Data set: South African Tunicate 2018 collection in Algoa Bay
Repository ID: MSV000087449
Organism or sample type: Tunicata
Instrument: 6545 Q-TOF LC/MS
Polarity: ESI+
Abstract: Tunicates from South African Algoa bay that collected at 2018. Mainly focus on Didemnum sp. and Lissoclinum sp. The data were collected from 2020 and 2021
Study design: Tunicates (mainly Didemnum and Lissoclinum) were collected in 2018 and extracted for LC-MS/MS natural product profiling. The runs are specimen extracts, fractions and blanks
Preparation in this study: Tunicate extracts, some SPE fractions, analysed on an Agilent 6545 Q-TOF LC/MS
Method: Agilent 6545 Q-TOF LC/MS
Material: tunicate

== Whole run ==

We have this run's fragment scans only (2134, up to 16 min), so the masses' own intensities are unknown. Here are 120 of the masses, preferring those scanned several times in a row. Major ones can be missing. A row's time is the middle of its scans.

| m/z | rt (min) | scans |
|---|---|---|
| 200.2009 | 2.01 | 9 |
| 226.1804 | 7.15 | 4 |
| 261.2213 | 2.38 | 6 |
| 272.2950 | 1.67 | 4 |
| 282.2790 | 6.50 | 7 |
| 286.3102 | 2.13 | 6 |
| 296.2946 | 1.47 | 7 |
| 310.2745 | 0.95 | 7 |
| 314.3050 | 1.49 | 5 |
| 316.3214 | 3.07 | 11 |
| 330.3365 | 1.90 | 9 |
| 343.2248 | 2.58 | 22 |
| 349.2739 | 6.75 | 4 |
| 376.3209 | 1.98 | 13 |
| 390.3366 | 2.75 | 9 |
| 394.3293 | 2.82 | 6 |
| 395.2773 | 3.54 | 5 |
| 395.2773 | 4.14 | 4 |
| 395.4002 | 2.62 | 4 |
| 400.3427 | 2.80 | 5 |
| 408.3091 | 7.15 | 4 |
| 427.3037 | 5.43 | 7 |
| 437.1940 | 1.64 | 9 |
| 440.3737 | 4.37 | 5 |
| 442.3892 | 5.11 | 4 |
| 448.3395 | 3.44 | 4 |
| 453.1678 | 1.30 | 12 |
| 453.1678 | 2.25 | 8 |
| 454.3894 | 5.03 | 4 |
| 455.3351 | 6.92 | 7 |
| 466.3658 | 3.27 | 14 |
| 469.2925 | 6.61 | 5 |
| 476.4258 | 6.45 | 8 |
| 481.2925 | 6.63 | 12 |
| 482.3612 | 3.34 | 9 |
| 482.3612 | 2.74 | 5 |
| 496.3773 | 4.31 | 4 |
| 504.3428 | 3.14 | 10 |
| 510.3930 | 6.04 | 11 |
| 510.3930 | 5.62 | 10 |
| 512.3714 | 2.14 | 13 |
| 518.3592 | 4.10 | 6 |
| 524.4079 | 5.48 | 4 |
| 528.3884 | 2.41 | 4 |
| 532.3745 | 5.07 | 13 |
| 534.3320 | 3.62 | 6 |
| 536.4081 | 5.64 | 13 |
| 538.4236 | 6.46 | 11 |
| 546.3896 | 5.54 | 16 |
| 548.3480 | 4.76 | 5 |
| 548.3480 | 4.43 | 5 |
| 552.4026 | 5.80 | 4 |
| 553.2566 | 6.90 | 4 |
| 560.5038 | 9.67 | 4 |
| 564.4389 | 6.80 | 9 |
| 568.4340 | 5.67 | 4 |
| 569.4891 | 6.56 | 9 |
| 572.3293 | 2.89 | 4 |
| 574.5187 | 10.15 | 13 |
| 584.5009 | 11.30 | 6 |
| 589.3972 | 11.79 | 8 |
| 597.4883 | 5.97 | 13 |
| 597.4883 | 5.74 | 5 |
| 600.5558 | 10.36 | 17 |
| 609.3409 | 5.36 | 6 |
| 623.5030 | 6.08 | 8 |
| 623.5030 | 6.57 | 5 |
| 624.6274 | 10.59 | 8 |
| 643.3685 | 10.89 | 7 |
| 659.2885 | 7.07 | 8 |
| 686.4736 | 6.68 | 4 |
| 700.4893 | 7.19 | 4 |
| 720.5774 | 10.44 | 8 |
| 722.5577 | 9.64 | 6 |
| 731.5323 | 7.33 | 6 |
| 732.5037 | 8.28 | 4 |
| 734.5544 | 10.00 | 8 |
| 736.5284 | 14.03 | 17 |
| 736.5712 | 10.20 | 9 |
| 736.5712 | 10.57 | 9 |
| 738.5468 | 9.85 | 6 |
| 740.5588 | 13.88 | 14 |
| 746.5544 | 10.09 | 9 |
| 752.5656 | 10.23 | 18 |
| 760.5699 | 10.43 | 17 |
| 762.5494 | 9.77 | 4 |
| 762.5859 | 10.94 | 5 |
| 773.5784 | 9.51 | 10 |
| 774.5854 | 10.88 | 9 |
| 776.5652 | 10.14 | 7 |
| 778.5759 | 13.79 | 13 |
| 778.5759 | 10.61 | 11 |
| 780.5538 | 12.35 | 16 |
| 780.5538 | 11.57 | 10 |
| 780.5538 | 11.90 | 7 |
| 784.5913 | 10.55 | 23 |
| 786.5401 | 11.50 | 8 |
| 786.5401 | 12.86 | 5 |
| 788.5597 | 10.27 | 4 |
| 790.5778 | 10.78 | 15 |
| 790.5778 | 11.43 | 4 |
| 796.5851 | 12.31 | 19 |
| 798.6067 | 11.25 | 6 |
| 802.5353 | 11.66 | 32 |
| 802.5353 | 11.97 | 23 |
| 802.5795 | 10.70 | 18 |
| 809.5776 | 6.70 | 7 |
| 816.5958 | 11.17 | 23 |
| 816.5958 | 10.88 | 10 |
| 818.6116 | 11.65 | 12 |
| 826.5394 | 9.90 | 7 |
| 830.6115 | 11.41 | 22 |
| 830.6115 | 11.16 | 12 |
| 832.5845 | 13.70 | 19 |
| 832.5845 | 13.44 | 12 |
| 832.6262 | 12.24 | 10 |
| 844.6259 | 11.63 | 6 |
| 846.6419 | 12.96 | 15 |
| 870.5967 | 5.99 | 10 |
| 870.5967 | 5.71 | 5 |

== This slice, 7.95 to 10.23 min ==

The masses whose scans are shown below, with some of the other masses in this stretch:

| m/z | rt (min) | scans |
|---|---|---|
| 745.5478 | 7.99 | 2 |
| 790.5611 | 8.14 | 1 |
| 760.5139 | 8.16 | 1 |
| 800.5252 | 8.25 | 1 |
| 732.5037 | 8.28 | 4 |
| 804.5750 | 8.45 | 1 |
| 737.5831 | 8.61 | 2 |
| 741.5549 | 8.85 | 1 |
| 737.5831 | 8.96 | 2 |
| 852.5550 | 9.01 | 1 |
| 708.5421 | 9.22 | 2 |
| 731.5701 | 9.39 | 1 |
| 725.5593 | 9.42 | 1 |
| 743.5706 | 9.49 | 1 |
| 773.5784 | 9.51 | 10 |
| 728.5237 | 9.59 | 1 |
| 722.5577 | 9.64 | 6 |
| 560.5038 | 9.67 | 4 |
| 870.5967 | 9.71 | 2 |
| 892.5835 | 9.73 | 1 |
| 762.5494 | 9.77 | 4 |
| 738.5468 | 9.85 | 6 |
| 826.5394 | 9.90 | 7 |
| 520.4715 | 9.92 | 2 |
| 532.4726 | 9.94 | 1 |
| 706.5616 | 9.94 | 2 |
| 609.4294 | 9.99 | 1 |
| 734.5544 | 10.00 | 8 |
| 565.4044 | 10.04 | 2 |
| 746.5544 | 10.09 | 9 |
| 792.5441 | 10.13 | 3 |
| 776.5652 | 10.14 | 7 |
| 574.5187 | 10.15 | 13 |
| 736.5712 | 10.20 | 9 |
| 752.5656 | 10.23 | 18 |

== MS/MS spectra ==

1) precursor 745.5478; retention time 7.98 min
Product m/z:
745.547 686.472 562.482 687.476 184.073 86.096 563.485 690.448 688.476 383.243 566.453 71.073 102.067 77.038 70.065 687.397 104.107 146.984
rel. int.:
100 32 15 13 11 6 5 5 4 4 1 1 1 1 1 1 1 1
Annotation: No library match. No confident formula. Precursor loses C3H9N to 686.472. By mass alone: 86.096 C5H12N+.

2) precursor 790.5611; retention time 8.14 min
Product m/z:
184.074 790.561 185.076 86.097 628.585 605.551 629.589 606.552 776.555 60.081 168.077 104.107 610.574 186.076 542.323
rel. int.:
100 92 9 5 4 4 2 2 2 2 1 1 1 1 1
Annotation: Likely formula C42H80NO10P ([M+H]+, ion C42H81NO10P+). Estimated probability 0.93.
Assigned peaks:
- 86.097 C5H12N+
- 628.585 C38H78NO5+
- 790.561 C42H81NO10P+ (precursor)

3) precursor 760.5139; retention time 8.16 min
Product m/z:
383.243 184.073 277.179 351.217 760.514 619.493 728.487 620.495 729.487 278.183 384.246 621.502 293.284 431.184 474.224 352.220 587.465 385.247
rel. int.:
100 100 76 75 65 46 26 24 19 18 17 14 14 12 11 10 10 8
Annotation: Best ion formula, uncertain: C40H75NO10P+. Estimated probability 0.58.
Assigned peaks:
- 277.179 C17H25O3+
- 293.284 C20H37O+
- 351.217 C20H31O5+
- 383.243 C21H35O6+
- 431.184 C20H32O8P+
- 474.224 C22H37NO8P+
- 587.465 C37H63O5+
- 619.493 C38H67O6+
- 620.495 C38H69O4P+•
- 621.502 C38H70O4P+
- 728.487 C39H71NO9P+
- 760.514 C40H75NO10P+ (precursor)

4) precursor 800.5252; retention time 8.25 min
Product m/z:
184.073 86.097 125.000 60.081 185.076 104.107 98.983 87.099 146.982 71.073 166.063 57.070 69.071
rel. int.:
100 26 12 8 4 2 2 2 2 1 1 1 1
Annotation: Best ion formula, uncertain: C44H76NNaO8P+. Estimated probability 0.81. Likely class: Glycerophospholipids.
Assigned peaks:
- 60.081 C3H10N+
- 86.097 C5H12N+

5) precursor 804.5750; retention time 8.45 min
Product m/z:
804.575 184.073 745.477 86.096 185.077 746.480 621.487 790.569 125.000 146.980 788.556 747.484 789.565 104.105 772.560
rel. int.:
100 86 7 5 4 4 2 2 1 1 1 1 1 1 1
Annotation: Best ion formula, uncertain: C43H83NO10P+. Estimated probability 0.63.
Assigned peaks:
- 86.096 C5H12N+
- 804.575 C43H83NO10P+ (precursor)

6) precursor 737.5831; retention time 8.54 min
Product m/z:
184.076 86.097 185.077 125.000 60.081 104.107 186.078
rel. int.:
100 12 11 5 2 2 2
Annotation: Best ion formula, uncertain: C39H82N2O8P+. This scan alone may not settle the call. Estimated probability 0.63.
Assigned peaks:
- 86.097 C5H12N+
- 125.000 C2H6O4P+

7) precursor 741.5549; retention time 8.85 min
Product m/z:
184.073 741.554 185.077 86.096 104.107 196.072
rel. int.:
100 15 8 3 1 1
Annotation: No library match. Formula candidates: C41H78N2O7P+ 0.37.

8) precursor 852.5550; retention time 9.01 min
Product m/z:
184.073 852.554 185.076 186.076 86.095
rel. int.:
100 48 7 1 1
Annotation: Best ion formula, uncertain: C48H80NNaO8P+. Another ion of the same compound would help confirm this. Estimated probability 0.58.

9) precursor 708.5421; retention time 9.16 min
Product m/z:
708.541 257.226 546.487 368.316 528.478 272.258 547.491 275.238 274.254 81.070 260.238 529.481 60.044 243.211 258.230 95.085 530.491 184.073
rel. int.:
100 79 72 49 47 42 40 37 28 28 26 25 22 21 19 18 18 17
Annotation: Likely formula C41H75NO9 ([M+H-H2O]+, ion C41H74NO8+). Estimated probability 0.82.
Assigned peaks:
- 60.044 C2H6NO+
- 81.070 C6H9+
- 95.085 C7H11+
- 243.211 C18H27+
- 257.226 C19H29+
- 260.238 C18H30N+
- 272.258 C16H34NO2+
- 275.238 C19H31O+
- 368.316 C22H42NO3+
- 528.478 C35H62NO2+
- 529.481 C32H65O5+
- 530.491 C35H64NO2+
- 546.487 C35H64NO3+
- 547.491 C32H67O6+
- 708.541 C41H74NO8+ (precursor)

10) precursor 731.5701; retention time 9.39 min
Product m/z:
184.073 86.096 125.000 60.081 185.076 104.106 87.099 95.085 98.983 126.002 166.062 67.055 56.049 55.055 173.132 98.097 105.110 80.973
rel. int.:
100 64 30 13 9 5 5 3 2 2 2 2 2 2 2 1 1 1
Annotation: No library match. Formula candidates: C40H80N2O7P+ 0.46. By mass alone: 86.096 C5H12N+, 60.081 C3H10N+.

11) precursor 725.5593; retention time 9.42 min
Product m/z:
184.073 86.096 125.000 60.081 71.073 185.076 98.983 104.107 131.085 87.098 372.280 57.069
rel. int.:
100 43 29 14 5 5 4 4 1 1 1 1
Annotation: Likely the lipid SM 36:4;O2 (C41H77N2O6P, [M+H]+). Estimated probability 0.89.
Assigned peaks:
- 60.081 C3H10N+
- 86.096 C5H12N+
- 98.983 H4O4P+
- 125.000 C2H6O4P+

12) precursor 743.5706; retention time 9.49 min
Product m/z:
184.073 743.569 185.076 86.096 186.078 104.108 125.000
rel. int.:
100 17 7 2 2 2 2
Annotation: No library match. Formula candidates: C41H80N2O7P+ 0.28.

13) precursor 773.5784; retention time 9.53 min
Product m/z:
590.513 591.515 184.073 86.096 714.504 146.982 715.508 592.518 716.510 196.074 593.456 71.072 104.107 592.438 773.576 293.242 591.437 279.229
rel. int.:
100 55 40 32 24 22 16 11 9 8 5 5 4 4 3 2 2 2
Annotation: Likely formula C40H83N2O8P ([M+Na]+, ion C40H83N2NaO8P+). Estimated probability 0.79.
Assigned peaks:
- 86.096 C5H12N+
- 104.107 C5H14NO+
- 146.982 C2H5NaO4P+
- 714.504 C37H74NNaO8P+
- 773.576 C40H83N2NaO8P+ (precursor)

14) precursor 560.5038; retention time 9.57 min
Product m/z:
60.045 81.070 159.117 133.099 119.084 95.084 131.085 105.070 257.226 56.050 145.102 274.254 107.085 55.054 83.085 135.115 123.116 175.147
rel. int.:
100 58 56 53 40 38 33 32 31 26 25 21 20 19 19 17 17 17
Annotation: Best ion formula, uncertain: C36H66NO3+. Estimated probability 0.65.
Assigned peaks:
- 55.054 C4H7+
- 56.050 C3H6N+
- 60.045 C2H6NO+
- 81.070 C6H9+
- 83.085 C6H11+
- 105.070 C8H9+
- 107.085 C8H11+
- 123.116 C9H15+
- 131.085 C10H11+
- 145.102 C11H13+
- 159.117 C12H15+
- 257.226 C19H29+
- 274.254 C19H32N+

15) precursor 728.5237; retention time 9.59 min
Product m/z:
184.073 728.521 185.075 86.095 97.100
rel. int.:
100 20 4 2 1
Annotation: Likely formula C40H74NO8P ([M+H]+, ion C40H75NO8P+). Estimated probability 0.91. Likely class: Glycerophospholipids.

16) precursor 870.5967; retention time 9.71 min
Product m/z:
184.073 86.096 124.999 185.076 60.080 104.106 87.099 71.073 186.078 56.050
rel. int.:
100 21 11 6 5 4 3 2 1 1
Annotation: Best ion formula, uncertain: C51H85NO8P+. Estimated probability 0.89. Likely class: Glycerophospholipids.
Assigned peaks:
- 60.080 C3H10N+
- 86.096 C5H12N+
- 124.999 C2H6O4P+

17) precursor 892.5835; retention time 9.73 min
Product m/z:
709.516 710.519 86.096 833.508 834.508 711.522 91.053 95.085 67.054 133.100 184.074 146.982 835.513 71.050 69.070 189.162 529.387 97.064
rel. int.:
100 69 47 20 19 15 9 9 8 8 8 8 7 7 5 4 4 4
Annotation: Best ion formula, uncertain: C51H84NNaO8P+.
Assigned peaks:
- 67.054 C5H7+
- 69.070 C5H9+
- 86.096 C5H12N+
- 95.085 C7H11+
- 97.064 C6H9O+
- 146.982 C2H5NaO4P+
- 833.508 C48H75NaO8P+
- 834.508 C47H74NNaO8P+

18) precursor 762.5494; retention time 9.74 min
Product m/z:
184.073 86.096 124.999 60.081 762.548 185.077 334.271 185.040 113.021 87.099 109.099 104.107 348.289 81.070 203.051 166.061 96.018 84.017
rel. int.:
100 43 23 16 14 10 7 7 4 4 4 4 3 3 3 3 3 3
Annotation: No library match. No confident formula. By mass alone: 86.096 C5H12N+, 60.081 C3H10N+.

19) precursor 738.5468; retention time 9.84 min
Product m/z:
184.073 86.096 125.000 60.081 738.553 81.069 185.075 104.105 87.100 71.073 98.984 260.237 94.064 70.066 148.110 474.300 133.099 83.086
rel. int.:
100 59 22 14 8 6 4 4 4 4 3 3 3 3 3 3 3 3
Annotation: Level 3: PC O-34:5 | C42H76NO7P | [M+H]+. Sum composition; the individual chains are not resolved.
Assigned peaks:
- 60.081 C3H10N+
- 86.096 C5H12N+
- 125.000 C2H6O4P+

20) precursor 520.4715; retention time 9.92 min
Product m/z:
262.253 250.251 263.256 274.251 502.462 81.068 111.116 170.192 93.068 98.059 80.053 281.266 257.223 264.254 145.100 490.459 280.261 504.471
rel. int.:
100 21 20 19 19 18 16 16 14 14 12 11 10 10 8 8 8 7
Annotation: Likely the lipid Cer 33:3;O2 (C33H61NO3, [M+H]+).

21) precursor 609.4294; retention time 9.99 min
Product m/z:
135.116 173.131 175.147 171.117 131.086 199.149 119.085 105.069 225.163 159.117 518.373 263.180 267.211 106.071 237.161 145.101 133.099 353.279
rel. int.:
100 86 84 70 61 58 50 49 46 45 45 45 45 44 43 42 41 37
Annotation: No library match. No confident formula. By mass alone: 171.117 C13H15+, 159.117 C12H15+, 145.101 C11H13+, 135.116 C10H15+, 119.085 C9H11+, 105.069 C8H9+.

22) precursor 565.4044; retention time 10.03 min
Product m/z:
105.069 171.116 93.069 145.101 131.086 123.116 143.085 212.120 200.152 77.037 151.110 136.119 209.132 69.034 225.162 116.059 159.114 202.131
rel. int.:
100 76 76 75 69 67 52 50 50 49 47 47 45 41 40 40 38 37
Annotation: Best ion formula, uncertain: C40H53O2+.

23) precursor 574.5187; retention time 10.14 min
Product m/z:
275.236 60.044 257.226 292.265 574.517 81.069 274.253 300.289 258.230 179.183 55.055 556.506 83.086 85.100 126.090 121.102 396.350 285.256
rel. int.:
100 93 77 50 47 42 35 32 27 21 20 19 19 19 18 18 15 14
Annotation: The ion is C37H68NO3+. Estimated probability 0.92.
Assigned peaks:
- 55.055 C4H7+
- 60.044 C2H6NO+
- 81.069 C6H9+
- 83.086 C6H11+
- 121.102 C9H13+
- 126.090 C7H12NO+
- 257.226 C19H29+
- 274.253 C19H32N+
- 275.236 C19H31O+
- 285.256 C21H33+
- 300.289 C18H38NO2+
- 556.506 C37H66NO2+
- 574.517 C37H68NO3+ (precursor)

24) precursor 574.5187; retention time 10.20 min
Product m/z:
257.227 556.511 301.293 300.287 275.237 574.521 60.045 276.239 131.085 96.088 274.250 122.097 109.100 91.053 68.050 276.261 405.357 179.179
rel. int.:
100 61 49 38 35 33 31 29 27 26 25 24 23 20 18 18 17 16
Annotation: The ion is C37H68NO3+. Estimated probability 0.93.
Assigned peaks:
- 91.053 C7H7+
- 109.100 C8H13+
- 131.085 C10H11+
- 179.179 C13H23+
- 257.227 C19H29+
- 275.237 C19H31O+
- 556.511 C37H66NO2+
- 574.521 C37H68NO3+ (precursor)

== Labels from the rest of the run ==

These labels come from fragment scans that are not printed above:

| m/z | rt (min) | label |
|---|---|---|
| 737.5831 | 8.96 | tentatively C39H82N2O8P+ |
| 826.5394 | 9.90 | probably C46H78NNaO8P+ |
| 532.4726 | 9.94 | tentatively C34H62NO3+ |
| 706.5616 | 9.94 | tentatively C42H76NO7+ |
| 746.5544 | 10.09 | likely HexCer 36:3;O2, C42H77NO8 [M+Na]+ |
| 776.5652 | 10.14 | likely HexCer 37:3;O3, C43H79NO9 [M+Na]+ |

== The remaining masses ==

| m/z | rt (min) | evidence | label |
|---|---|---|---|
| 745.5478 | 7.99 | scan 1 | unlabelled |
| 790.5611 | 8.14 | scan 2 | probably C42H80NO10P [M+H]+ |
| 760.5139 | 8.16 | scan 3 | tentatively C40H75NO10P+ |
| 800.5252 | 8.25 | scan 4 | tentatively C44H76NNaO8P+ |
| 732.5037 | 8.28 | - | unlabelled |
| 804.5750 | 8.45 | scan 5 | tentatively C43H83NO10P+ |
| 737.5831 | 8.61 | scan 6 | tentatively C39H82N2O8P+ |
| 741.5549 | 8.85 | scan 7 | unlabelled |
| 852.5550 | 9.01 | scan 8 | tentatively C48H80NNaO8P+ |
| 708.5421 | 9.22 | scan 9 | probably C41H75NO9 [M+H-H2O]+ |
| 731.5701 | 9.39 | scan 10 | unlabelled |
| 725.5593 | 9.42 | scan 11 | likely SM 36:4;O2, C41H77N2O6P [M+H]+ |
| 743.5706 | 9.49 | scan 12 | unlabelled |
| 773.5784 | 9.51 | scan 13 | probably C40H83N2O8P [M+Na]+ |
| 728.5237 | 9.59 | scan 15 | probably C40H74NO8P [M+H]+ |
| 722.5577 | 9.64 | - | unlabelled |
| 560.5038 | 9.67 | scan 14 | tentatively C36H66NO3+ |
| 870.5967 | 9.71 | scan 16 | tentatively C51H85NO8P+ |
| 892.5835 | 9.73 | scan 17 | tentatively C51H84NNaO8P+ |
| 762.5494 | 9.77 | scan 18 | unlabelled |
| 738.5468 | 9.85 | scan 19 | PC O-34:5, C42H76NO7P [M+H]+ |
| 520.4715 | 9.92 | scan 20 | likely Cer 33:3;O2, C33H61NO3 [M+H]+ |
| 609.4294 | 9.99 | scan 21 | unlabelled |
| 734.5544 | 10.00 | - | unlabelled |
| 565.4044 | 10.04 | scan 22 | tentatively C40H53O2+ |
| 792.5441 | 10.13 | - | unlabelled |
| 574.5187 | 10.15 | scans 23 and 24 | C37H68NO3+ |
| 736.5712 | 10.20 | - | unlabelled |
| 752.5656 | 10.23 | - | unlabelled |